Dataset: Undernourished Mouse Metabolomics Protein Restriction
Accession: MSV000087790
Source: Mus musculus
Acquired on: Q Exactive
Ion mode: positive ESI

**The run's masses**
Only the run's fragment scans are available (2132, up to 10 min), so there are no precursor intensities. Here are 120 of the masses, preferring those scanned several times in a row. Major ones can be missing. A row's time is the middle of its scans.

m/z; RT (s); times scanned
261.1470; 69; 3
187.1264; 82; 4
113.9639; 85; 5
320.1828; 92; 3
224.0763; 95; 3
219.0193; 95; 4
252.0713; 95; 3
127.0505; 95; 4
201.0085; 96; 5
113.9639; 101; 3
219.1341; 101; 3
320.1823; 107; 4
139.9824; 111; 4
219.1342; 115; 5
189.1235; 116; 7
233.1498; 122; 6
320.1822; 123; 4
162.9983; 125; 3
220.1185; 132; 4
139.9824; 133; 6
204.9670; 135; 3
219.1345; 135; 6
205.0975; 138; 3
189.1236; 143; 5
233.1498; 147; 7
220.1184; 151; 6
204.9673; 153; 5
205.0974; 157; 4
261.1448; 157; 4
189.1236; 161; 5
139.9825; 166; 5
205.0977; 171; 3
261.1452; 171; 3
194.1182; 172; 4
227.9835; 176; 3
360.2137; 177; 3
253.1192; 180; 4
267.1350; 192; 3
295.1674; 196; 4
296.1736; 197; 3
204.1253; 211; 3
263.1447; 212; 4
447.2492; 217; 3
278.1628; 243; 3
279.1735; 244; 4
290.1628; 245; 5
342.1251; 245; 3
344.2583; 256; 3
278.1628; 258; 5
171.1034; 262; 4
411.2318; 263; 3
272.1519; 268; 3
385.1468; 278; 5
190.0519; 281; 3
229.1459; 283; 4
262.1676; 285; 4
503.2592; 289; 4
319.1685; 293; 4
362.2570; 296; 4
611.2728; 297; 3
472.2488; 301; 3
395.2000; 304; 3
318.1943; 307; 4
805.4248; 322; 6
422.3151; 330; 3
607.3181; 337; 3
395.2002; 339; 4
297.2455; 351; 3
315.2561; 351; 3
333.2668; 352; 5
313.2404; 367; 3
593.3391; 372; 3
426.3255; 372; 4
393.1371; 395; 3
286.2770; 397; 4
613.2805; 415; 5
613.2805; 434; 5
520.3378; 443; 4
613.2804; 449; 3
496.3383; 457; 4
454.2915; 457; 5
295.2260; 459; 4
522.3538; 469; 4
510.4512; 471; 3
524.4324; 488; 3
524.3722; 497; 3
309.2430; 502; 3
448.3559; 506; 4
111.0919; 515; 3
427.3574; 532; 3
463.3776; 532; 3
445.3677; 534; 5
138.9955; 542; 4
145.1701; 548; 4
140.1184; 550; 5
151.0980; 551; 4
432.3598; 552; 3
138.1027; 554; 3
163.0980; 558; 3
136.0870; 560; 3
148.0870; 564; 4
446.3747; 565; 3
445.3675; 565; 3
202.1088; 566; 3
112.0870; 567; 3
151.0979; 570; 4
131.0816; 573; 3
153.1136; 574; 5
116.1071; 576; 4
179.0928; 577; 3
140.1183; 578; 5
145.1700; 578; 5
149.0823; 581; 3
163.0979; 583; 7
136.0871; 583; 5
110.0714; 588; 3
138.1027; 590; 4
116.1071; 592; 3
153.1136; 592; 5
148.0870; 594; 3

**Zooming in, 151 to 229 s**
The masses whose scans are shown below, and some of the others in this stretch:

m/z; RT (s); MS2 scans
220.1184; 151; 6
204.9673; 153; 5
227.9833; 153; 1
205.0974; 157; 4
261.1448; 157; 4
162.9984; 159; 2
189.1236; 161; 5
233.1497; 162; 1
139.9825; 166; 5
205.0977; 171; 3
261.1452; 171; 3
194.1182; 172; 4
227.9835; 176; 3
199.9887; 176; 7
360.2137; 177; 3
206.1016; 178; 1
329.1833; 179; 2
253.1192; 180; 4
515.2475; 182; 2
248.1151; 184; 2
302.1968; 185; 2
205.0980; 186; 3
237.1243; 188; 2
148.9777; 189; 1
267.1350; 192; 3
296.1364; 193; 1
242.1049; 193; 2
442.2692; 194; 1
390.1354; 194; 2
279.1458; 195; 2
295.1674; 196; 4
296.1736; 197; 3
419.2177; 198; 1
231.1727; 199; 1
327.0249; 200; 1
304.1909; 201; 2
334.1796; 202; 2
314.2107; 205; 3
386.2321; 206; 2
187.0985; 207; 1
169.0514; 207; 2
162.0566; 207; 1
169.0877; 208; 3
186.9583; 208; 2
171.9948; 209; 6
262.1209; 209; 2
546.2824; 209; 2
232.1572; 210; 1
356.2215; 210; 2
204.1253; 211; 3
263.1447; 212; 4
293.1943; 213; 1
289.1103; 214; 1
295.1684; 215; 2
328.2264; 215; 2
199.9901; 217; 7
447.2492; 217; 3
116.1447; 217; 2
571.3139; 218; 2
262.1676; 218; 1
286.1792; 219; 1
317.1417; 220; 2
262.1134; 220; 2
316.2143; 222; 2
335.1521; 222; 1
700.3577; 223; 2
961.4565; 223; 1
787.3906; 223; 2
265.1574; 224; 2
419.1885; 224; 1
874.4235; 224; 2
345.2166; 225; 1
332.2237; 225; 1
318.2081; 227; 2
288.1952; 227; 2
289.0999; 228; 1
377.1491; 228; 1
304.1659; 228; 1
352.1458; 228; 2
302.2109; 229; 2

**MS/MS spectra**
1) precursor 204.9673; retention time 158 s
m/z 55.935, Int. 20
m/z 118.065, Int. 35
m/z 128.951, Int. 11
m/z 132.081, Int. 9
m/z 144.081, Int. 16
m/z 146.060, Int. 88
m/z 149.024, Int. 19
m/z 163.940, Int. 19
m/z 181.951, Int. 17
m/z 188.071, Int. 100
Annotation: Reads as inorganic or metal-containing ion. This scan alone may not settle the call.

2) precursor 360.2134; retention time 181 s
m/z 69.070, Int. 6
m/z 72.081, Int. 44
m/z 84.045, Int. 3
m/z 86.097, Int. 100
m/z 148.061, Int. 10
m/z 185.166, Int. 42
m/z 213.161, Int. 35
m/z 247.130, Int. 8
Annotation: C16H30N3O6+; most likely C16H29N3O6 as [M+H]+. No structure assigned. Class: Polypeptides.
Peaks: 69.070 C5H9+ | 72.081 C4H10N+ | 86.097 C5H12N+ | 148.061 C5H10NO4+ | 185.166 C10H21N2O+ | 213.161 C11H21N2O2+ | 247.130 C10H19N2O5+
Candidates for C16H29N3O6 [M+H]+, with the chance of each: 48% Ile-Val-Glu, CCC(C)C(N)C(=O)NC(C(=O)NC(CCC(=O)O)C(=O)O)C(C)C | 6% Leu-Val-Glu, CC(C)CC(N)C(=O)NC(C(=O)NC(CCC(=O)O)C(=O)O)C(C)C | 4% Val-Ile-Glu, CCC(C)C(NC(=O)C(N)C(C)C)C(=O)NC(CCC(=O)O)C(=O)O | 42% not listed

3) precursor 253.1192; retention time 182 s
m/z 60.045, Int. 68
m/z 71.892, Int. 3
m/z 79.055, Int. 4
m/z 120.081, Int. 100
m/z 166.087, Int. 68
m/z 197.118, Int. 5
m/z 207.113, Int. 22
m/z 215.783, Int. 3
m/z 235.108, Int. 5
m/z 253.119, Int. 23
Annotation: Ser-phe, NC(CO)C(=O)NC(Cc1ccccc1)C(=O)O or a close isomer (C12H16N2O4, [M+H]+). Class: Carboxylic acids and derivatives.
Peaks: 60.045 C2H6NO+ | 120.081 C8H10N+ | 166.087 C9H12NO2+ | 197.118 C11H17O3+ | 207.113 C11H15N2O2+ | 235.108 C12H15N2O3+ | 253.119 C12H17N2O4+ precursor

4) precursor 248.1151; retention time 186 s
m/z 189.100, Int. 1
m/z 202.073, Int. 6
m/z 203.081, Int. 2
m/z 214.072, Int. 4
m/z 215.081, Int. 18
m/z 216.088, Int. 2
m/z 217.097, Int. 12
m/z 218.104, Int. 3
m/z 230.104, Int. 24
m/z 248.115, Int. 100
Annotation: C11H14N5O2+; most likely C11H13N5O2 as [M+H]+. No structure assigned. This scan alone may not settle the call.
Peaks: 202.073 C9H8N5O+ | 214.072 C10H8N5O+ | 216.088 C10H10N5O+ | 218.104 C10H12N5O+ | 230.104 C11H12N5O+ | 248.115 C11H14N5O2+ precursor

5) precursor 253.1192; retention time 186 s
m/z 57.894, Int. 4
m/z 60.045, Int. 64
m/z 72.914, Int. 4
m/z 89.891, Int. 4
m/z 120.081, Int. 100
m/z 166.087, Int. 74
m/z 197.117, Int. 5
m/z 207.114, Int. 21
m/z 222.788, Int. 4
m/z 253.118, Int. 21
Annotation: Ser-phe, NC(CO)C(=O)NC(Cc1ccccc1)C(=O)O or a close isomer (C12H16N2O4, [M+H]+). Class: Carboxylic acids and derivatives.
Peaks: 60.045 C2H6NO+ | 120.081 C8H10N+ | 166.087 C9H12NO2+ | 197.117 C11H17O3+ | 207.114 C11H15N2O2+ | 253.118 C12H17N2O4+ precursor

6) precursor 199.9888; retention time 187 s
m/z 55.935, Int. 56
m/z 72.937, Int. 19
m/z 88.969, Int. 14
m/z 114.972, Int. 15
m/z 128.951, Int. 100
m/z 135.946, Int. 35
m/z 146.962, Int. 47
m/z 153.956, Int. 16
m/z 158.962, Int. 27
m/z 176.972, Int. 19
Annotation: Reads as inorganic or metal-containing ion.

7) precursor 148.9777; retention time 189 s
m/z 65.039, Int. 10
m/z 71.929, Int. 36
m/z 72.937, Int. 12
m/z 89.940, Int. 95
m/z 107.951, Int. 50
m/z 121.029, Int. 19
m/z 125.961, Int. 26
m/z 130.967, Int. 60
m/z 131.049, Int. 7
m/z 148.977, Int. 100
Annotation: Reads as inorganic or metal-containing ion.

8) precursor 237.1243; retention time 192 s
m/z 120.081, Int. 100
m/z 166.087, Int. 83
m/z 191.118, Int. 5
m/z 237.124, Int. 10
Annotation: C12H17N2O3+; most likely C12H16N2O3 as [M+H]+. No structure assigned. Class: Carboxylic acids and derivatives.
Peaks: 120.081 C8H10N+ | 166.087 C9H12NO2+ | 191.118 C11H15N2O+ | 237.124 C12H17N2O3+ precursor
Candidates for C12H16N2O3 [M+H]+, with the chance of each: 31% Ala-phe, CC(N)C(=O)NC(Cc1ccccc1)C(=O)O | 69% not listed

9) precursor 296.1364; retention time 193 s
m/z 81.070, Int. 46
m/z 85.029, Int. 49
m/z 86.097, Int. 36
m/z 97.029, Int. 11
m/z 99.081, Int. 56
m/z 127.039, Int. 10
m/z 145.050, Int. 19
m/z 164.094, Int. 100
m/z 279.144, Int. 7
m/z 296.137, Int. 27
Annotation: C12H18N5O4+; most likely C12H17N5O4 as [M+H]+. No structure assigned.
Peaks: 81.070 C6H9+ | 85.029 C4H5O2+ | 86.097 C5H12N+ | 97.029 C5H5O2+ | 99.081 C6H11O+ | 127.039 C6H7O3+ | 164.094 C7H10N5+ | 296.137 C12H18N5O4+ precursor
Candidates for C12H17N5O4 [M+H]+, with the chance of each: 33% N6,N6-Dimethyladenosine, CN(C)c1ncnc2c1ncn2C1OC(CO)C(O)C1O | 67% not listed

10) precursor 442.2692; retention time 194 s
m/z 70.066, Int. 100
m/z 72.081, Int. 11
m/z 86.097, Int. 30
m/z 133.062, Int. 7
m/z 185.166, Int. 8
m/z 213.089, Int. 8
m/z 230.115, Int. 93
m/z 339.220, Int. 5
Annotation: C20H36N5O6+; most likely C20H35N5O6 as [M+H]+. No structure assigned. This scan alone may not settle the call.
Peaks: 70.066 C4H8N+ | 72.081 C4H10N+ | 86.097 C5H12N+ | 133.062 C4H9N2O3+ | 185.166 C10H21N2O+ | 213.089 C9H13N2O4+ | 230.115 C9H16N3O4+

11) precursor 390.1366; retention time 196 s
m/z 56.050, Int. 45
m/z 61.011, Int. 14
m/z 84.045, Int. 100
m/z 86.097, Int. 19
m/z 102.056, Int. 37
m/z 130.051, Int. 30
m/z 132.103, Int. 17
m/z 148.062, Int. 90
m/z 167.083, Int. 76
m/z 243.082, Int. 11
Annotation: Ion formula C15H24N3O7S+; adduct and structure open. This scan alone may not settle the call.
Peaks: 56.050 C3H6N+ | 61.011 C2H5S+ | 84.045 C4H6NO+ | 86.097 C5H12N+ | 102.056 C4H8NO2+ | 130.051 C5H8NO3+ | 132.103 C6H14NO2+ | 148.062 C5H10NO4+ | 167.083 C8H11N2O2+ | 243.082 C10H15N2O3S+
Candidates, with the chance of each: 11% Glu-Met-Glu, CSCCC(NC(=O)C(N)CCC(=O)O)C(=O)NC(CCC(=O)O)C(=O)O as [M+H-H2O]+ | 9% CSCCC(NC(=O)C1CCC(=O)N1)C(=O)NC(CCC(=O)O)C(=O)O as [M+H]+ (in silico) | 3% CC=C(NC(=O)C(CCSC)NC=O)C(=O)NC(CCC(=O)O)C(=O)O as [M+H]+ (in silico) | 77% not listed

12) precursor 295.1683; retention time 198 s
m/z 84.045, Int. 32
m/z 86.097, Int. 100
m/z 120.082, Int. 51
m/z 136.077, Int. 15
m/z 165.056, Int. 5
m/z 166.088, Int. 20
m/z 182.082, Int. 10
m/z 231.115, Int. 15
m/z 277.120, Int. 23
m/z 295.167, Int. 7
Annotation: [M+H]+ of C15H22N2O4; a weak lead is CC(=O)NC(CCCCNCc1ccccc1O)C(=O)O or something close to it. This scan alone may not settle the call.
Peaks: 84.045 C4H6NO+ | 86.097 C5H12N+ | 120.082 C8H10N+ | 136.077 C8H10NO+ | 165.056 C9H9O3+ | 166.088 C9H12NO2+ | 182.082 C9H12NO3+ | 231.115 C13H15N2O2+ | 295.167 C15H23N2O4+ precursor
Candidates for C15H22N2O4 [M+H]+, with the chance of each: 35% CC(=O)NC(CCCCNCc1ccccc1O)C(=O)O | 5% CC(=O)N(Cc1ccccc1O)C(CCCCN)C(=O)O | 60% not listed

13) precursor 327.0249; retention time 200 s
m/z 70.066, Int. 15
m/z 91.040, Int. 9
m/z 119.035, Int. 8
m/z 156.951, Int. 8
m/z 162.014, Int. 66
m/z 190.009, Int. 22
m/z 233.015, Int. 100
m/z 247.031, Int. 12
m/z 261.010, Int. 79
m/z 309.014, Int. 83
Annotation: Tentatively Hirudonucleodisulfide b, CSc1c(C(O)CO)sc2nc3[nH]c(=O)[nH]c(=O)c3nc12 (C11H10N4O4S2, [M+H]+). This scan alone may not settle the call.
Peaks: 91.040 C3H7O3+ | 309.014 C11H9N4O3S2+
Candidates for C11H10N4O4S2 [M+H]+, with the chance of each: 57% Hirudonucleodisulfide b, CSc1c(C(O)CO)sc2nc3[nH]c(=O)[nH]c(=O)c3nc12 | 43% not listed

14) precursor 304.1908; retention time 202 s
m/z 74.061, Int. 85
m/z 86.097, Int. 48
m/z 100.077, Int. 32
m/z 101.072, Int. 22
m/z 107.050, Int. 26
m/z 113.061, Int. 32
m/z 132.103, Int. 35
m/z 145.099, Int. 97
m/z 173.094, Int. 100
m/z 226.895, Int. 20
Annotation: Ion formula probably C18H26NO3+.
Peaks: 74.061 C3H8NO+ | 86.097 C5H12N+ | 100.077 C5H10NO+ | 107.050 C7H7O+ | 113.061 C6H9O2+ | 132.103 C6H14NO2+

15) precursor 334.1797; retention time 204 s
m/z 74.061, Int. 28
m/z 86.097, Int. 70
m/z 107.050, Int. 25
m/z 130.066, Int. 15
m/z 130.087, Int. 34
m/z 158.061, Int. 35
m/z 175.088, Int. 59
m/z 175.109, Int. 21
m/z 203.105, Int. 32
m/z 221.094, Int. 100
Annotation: C17H24N3O4+; most likely C17H23N3O4 as [M+H]+. No structure assigned.
Peaks: 74.061 C3H8NO+ | 86.097 C5H12N+ | 107.050 C7H7O+ | 130.066 C9H8N+ | 130.087 C6H12NO2+ | 158.061 C10H8NO+ | 175.088 C10H11N2O+ | 175.109 C7H15N2O3+
Candidates for C17H23N3O4 [M+H]+, with the chance of each: 14% CC(C)CC(NC(=O)C(N)CC1C(=O)Nc2ccccc21)C(=O)O | 7% CC(C)CC(N)C(=O)NC(CC1C(=O)Nc2ccccc21)C(=O)O (in silico) | 79% not listed

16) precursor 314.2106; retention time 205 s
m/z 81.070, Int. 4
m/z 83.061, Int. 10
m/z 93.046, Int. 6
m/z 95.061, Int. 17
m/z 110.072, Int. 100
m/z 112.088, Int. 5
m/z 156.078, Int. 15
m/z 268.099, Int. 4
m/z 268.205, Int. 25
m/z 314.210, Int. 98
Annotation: Ion formula probably C15H28N3O4+. This scan alone may not settle the call.
Peaks: 81.070 C6H9+ | 83.061 C4H7N2+ | 93.046 C5H5N2+ | 95.061 C5H7N2+ | 110.072 C5H8N3+ | 112.088 C5H10N3+ | 268.205 C14H26N3O2+ | 314.210 C15H28N3O4+ precursor

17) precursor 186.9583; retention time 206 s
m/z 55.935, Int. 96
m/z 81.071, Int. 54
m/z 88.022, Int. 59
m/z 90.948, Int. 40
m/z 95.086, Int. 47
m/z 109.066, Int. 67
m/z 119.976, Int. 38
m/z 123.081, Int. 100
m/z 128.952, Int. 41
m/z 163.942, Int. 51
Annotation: Reads as inorganic or metal-containing ion.

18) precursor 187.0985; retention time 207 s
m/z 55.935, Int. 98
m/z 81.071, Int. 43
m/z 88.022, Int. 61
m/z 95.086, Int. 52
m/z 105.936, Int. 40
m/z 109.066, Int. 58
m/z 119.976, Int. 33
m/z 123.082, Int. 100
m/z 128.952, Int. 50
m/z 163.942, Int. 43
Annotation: Ion formula C9H15O4+; adduct and structure open. This scan alone may not settle the call. Some main peaks are unassigned, so the spectrum may be mixed.

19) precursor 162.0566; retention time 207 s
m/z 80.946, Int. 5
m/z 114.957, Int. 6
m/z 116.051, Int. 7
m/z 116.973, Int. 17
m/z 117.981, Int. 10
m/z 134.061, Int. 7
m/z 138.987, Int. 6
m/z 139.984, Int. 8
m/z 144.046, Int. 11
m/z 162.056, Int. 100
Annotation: Ion formula C9H8NO2+; adduct and structure open. This scan alone may not settle the call.

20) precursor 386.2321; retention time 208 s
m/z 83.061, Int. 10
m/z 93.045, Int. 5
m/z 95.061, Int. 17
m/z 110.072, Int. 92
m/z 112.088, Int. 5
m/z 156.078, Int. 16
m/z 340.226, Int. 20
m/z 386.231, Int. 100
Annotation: Ion formula probably C18H32N3O6+. Class: Carboxylic acids and derivatives.
Peaks: 83.061 C4H7N2+ | 93.045 C5H5N2+ | 95.061 C5H7N2+ | 110.072 C5H8N3+ | 112.088 C5H10N3+ | 340.226 C17H30N3O4+ | 386.231 C18H32N3O6+ precursor

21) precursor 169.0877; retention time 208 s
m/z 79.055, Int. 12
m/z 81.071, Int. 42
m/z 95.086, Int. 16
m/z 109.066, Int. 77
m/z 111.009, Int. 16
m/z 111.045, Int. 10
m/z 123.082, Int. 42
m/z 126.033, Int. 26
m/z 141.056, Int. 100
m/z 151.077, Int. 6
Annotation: C9H13O3+; most likely C9H12O3 as [M+H]+. No structure assigned. This scan alone may not settle the call.
Peaks: 79.055 C6H7+ | 81.071 C6H9+ | 95.086 C7H11+ | 109.066 C7H9O+ | 111.009 C5H3O3+ | 111.045 C6H7O2+ | 123.082 C8H11O+ | 141.056 C7H9O3+ | 151.077 C9H11O2+

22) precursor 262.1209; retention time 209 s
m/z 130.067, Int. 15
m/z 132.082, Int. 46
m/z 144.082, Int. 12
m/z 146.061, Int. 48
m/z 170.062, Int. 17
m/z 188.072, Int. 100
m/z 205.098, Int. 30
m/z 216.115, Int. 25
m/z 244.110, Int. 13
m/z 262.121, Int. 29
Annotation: Ion formula probably C10H20N3O3S+.
Peaks: 130.067 C9H8N+ | 132.082 C9H10N+ | 144.082 C10H10N+ | 146.061 C9H8NO+ | 170.062 C3H12N3O3S+ | 188.072 C8H14NO2S+ | 216.115 C9H18N3OS+ | 244.110 C10H18N3O2S+ | 262.121 C10H20N3O3S+ precursor

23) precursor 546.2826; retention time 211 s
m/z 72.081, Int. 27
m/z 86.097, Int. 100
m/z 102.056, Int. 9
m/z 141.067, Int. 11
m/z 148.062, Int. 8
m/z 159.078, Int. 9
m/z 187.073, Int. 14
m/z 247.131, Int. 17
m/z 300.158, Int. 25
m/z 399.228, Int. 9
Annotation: C23H40N5O10+; most likely C23H39N5O10 as [M+H]+. No structure assigned. Class: Carboxylic acids and derivatives. This scan alone may not settle the call.
Peaks: 72.081 C4H10N+ | 86.097 C5H12N+ | 102.056 C4H8NO2+ | 141.067 C6H9N2O2+ | 159.078 C6H11N2O3+ | 187.073 C7H11N2O4+
Candidates for C23H39N5O10 [M+H]+, with the chance of each: 10% CCC(C)C(NC(=O)C(CCC(=O)O)NC(=O)CN)C(=O)NC(C(=O)NC(CCC(=O)O)C(=O)O)C(C)C (in silico) | 90% not listed

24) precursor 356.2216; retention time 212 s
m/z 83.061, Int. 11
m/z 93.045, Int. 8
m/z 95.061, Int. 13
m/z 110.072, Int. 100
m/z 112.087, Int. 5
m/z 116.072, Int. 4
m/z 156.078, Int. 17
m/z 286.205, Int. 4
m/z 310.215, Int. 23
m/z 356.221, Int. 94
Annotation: C17H30N3O5+; most likely C17H29N3O5 as [M+H]+. No structure assigned. Class: Carboxylic acids and derivatives. This scan alone may not settle the call.
Peaks: 83.061 C4H7N2+ | 93.045 C5H5N2+ | 95.061 C5H7N2+ | 110.072 C5H8N3+ | 112.087 C5H10N3+ | 156.078 C6H10N3O2+ | 310.215 C16H28N3O3+ | 356.221 C17H30N3O5+ precursor

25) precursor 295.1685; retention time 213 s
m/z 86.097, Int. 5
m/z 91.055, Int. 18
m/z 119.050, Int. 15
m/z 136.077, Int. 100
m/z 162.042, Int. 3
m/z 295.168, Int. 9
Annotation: H-Tyr-Leu-OH, CC(C)CC(NC(=O)C(N)Cc1ccc(O)cc1)C(=O)O or a close isomer (C15H22N2O4, [M+H]+). Class: Carboxylic acids and derivatives.
Peaks: 86.097 C5H12N+ | 91.055 C7H7+ | 119.050 C8H7O+ | 136.077 C8H10NO+ | 295.168 C15H23N2O4+ precursor
Candidates for C15H22N2O4 [M+H]+, with the chance of each: 40% H-Tyr-Leu-OH, CC(C)CC(NC(=O)C(N)Cc1ccc(O)cc1)C(=O)O | 9% H-Tyr-Ile-OH, CCC(C)C(NC(=O)C(N)Cc1ccc(O)cc1)C(=O)O | 51% not listed

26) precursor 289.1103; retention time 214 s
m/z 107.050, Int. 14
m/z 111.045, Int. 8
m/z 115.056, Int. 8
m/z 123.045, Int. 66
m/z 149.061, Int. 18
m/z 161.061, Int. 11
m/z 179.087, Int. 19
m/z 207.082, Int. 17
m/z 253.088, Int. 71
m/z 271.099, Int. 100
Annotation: C16H17O5+; most likely C16H16O5 as [M+H]+. No structure assigned. This scan alone may not settle the call.
Peaks: 107.050 C7H7O+ | 111.045 C6H7O2+ | 115.056 C9H7+ | 123.045 C7H7O2+ | 149.061 C9H9O2+ | 161.061 C10H9O2+ | 179.087 C14H11+ | 207.082 C15H11O+ | 253.088 C16H13O3+ | 271.099 C16H15O4+

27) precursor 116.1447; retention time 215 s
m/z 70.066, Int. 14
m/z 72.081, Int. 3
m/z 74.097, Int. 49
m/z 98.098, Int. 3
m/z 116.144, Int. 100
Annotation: C7H18N+; most likely C7H17N as [M+H]+. No structure assigned. Class: Organonitrogen compounds. This scan alone may not settle the call.
Peaks: 72.081 C4H10N+ | 74.097 C4H12N+ | 116.144 C7H18N+ precursor
Candidates for C7H17N [M+H]+, with the chance of each: 14% Butylisopropylamine, CCCCNC(C)C | 3% methanidyl(dipropyl)azanium, [CH2-][NH+](CCC)CCC | 83% not listed

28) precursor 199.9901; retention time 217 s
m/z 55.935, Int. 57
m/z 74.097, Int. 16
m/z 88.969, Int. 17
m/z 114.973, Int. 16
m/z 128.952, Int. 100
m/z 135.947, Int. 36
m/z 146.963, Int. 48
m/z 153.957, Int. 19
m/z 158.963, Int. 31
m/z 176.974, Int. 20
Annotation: Reads as inorganic or metal-containing ion.

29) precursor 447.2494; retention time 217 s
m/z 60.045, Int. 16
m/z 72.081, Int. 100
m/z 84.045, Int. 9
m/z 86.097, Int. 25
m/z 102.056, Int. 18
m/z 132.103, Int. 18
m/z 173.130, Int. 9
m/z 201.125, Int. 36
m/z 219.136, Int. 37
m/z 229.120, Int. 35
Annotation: C19H35N4O8+; most likely C19H34N4O8 as [M+H]+. No structure assigned. This scan alone may not settle the call.
Peaks: 60.045 C2H6NO+ | 72.081 C4H10N+ | 84.045 C4H6NO+ | 86.097 C5H12N+ | 102.056 C4H8NO2+ | 132.103 C6H14NO2+ | 173.130 C8H17N2O2+ | 201.125 C9H17N2O3+

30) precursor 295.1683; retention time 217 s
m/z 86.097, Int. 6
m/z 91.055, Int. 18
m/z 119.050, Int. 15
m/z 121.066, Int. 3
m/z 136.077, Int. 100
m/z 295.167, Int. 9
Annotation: H-Tyr-Leu-OH, CC(C)CC(NC(=O)C(N)Cc1ccc(O)cc1)C(=O)O or a close isomer (C15H22N2O4, [M+H]+). Class: Carboxylic acids and derivatives.
Peaks: 86.097 C5H12N+ | 91.055 C7H7+ | 119.050 C8H7O+ | 136.077 C8H10NO+ | 295.167 C15H23N2O4+ precursor
Candidates for C15H22N2O4 [M+H]+, with the chance of each: 40% H-Tyr-Leu-OH, CC(C)CC(NC(=O)C(N)Cc1ccc(O)cc1)C(=O)O | 9% H-Tyr-Ile-OH, CCC(C)C(NC(=O)C(N)Cc1ccc(O)cc1)C(=O)O | 51% not listed

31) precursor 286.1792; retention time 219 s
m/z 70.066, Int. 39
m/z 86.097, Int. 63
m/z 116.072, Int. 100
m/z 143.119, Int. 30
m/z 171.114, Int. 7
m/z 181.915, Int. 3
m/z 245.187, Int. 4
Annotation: Ion formula probably C13H24N3O4+. This scan alone may not settle the call.
Peaks: 70.066 C4H8N+ | 86.097 C5H12N+ | 116.072 C5H10NO2+ | 143.119 C7H15N2O+ | 171.114 C8H15N2O2+
Candidates for C13H23N3O4 [M+H]+, with the chance of each: 29% Gly-Ile-Pro, CCC(C)C(NC(=O)CN)C(=O)N1CCCC1C(=O)O | 71% not listed

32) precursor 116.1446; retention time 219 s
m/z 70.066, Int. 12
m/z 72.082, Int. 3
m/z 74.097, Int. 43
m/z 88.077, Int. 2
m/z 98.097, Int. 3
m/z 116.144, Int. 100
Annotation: C7H18N+; most likely C7H17N as [M+H]+. No structure assigned. Class: Organonitrogen compounds.
Peaks: 72.082 C4H10N+ | 74.097 C4H12N+ | 116.144 C7H18N+ precursor

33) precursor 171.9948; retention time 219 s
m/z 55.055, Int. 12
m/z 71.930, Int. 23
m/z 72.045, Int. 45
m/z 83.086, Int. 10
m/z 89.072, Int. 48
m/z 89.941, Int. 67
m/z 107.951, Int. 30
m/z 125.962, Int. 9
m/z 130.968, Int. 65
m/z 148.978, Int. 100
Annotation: Reads as inorganic or metal-containing ion.

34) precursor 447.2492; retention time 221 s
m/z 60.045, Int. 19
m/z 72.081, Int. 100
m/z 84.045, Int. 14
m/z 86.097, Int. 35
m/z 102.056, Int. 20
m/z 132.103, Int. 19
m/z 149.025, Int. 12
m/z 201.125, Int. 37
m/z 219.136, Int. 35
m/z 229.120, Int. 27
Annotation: C19H35N4O8+; most likely C19H34N4O8 as [M+H]+. No structure assigned. This scan alone may not settle the call.
Peaks: 60.045 C2H6NO+ | 72.081 C4H10N+ | 84.045 C4H6NO+ | 86.097 C5H12N+ | 102.056 C4H8NO2+ | 132.103 C6H14NO2+ | 149.025 C8H5O3+ | 201.125 C9H17N2O3+ | 219.136 C9H19N2O4+

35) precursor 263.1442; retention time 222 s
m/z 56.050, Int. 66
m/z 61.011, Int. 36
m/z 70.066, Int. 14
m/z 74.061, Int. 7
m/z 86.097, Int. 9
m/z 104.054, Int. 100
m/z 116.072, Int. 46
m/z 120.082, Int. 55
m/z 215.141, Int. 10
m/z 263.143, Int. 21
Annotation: C11H23N2O3S+; most likely C11H22N2O3S as [M+H]+. No structure assigned. Class: Carboxylic acids and derivatives. This scan alone may not settle the call.
Peaks: 56.050 C3H6N+ | 61.011 C2H5S+ | 70.066 C4H8N+ | 74.061 C3H8NO+ | 86.097 C5H12N+ | 104.054 C4H10NS+ | 116.072 C5H10NO2+ | 120.082 C8H10N+ | 215.141 C10H19N2O3+ | 263.143 C11H23N2O3S+ precursor

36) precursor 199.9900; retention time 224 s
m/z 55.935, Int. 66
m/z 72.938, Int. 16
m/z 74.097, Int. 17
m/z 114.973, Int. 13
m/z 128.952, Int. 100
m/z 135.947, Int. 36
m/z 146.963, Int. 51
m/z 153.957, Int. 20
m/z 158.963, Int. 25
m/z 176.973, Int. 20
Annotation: Reads as inorganic or metal-containing ion.

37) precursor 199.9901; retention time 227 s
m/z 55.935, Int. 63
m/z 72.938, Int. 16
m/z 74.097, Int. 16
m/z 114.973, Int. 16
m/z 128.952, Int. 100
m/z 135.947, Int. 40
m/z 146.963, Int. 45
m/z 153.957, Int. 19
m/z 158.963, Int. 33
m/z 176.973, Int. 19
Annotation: Reads as inorganic or metal-containing ion.

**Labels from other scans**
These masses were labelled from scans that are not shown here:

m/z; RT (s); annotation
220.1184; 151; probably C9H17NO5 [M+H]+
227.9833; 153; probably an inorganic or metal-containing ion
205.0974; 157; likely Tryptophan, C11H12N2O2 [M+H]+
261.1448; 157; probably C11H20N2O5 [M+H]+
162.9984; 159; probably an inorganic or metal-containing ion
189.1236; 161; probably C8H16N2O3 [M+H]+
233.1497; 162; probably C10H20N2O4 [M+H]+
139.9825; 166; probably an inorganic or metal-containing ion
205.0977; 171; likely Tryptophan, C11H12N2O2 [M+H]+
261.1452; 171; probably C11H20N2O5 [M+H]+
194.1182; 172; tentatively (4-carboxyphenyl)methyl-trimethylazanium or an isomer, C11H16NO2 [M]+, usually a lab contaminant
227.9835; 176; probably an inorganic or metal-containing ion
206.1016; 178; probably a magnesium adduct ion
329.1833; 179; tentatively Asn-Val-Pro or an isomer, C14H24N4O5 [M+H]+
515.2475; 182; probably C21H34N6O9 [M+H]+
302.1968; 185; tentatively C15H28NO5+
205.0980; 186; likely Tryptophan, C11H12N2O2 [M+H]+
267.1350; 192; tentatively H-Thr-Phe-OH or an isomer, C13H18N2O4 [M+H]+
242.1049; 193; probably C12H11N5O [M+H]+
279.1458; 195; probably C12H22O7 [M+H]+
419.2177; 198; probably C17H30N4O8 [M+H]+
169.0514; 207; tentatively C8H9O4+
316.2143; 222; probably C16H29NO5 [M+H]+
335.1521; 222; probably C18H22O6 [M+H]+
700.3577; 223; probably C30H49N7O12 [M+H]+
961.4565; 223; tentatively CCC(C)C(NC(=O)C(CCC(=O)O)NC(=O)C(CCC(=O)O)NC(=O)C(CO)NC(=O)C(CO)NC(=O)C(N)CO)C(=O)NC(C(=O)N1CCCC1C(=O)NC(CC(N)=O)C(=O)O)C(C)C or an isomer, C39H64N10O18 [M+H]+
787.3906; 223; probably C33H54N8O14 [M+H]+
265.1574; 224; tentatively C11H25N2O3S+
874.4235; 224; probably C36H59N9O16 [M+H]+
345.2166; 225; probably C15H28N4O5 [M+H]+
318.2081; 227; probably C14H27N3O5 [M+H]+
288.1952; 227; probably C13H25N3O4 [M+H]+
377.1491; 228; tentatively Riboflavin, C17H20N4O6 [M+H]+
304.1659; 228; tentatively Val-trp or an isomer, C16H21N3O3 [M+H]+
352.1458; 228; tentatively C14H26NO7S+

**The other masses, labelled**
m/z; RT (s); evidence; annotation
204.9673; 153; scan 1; probably an inorganic or metal-containing ion
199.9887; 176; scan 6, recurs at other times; probably an inorganic or metal-containing ion (perhaps background, or a peak's tail)
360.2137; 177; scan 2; probably C16H29N3O6 [M+H]+
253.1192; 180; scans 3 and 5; Ser-phe or an isomer, C12H16N2O4 [M+H]+
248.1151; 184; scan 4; probably C11H13N5O2 [M+H]+
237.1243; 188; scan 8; probably C12H16N2O3 [M+H]+
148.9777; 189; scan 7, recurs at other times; probably an inorganic or metal-containing ion (perhaps background, or a peak's tail)
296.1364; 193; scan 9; probably C12H17N5O4 [M+H]+
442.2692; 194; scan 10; probably C20H35N5O6 [M+H]+
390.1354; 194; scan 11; probably C15H24N3O7S+
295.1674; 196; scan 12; tentatively CC(=O)NC(CCCCNCc1ccccc1O)C(=O)O or an isomer, C15H22N2O4 [M+H]+
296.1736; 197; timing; probably [M+NH4]+ of the molecule that gives 279.1458 (C12H22O7)
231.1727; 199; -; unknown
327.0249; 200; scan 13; tentatively Hirudonucleodisulfide b, C11H10N4O4S2 [M+H]+
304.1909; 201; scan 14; tentatively C18H26NO3+
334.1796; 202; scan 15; probably C17H23N3O4 [M+H]+
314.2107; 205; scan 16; tentatively C15H28N3O4+
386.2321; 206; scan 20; tentatively C18H32N3O6+
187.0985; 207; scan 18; probably C9H15O4+ (the spectrum may be mixed)
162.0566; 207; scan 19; probably C9H8NO2+
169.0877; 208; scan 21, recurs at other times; probably C9H12O3 [M+H]+ (perhaps background, or a peak's tail)
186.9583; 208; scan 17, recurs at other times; probably an inorganic or metal-containing ion (perhaps background, or a peak's tail)
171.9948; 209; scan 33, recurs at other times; probably an inorganic or metal-containing ion (perhaps background, or a peak's tail)
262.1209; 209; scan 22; tentatively C10H20N3O3S+
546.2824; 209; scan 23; probably C23H39N5O10 [M+H]+
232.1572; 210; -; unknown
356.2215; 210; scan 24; probably C17H29N3O5 [M+H]+
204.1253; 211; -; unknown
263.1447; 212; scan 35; probably C11H22N2O3S [M+H]+
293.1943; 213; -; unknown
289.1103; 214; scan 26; probably C16H16O5 [M+H]+
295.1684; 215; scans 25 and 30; H-Tyr-Leu-OH or an isomer, C15H22N2O4 [M+H]+
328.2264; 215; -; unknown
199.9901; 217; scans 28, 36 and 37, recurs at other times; probably an inorganic or metal-containing ion (perhaps background, or a peak's tail)
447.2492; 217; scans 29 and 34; probably C19H34N4O8 [M+H]+
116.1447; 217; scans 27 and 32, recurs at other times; probably C7H17N [M+H]+ (perhaps background, or a peak's tail)
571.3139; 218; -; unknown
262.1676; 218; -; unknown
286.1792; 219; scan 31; tentatively C13H24N3O4+
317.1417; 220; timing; probably [M+H-H2O]+ of the molecule that gives 335.1521 (C18H22O6)
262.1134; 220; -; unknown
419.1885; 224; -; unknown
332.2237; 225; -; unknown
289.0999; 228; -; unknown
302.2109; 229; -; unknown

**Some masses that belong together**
- At 195 s, 2 masses probably come from one molecule, C12H22O7: 279.1458 [M+H]+ and 296.1736 [M+NH4]+.
- At 222 s, 2 masses probably come from one molecule, C18H22O6: 335.1521 [M+H]+ and 317.1417 [M+H-H2O]+.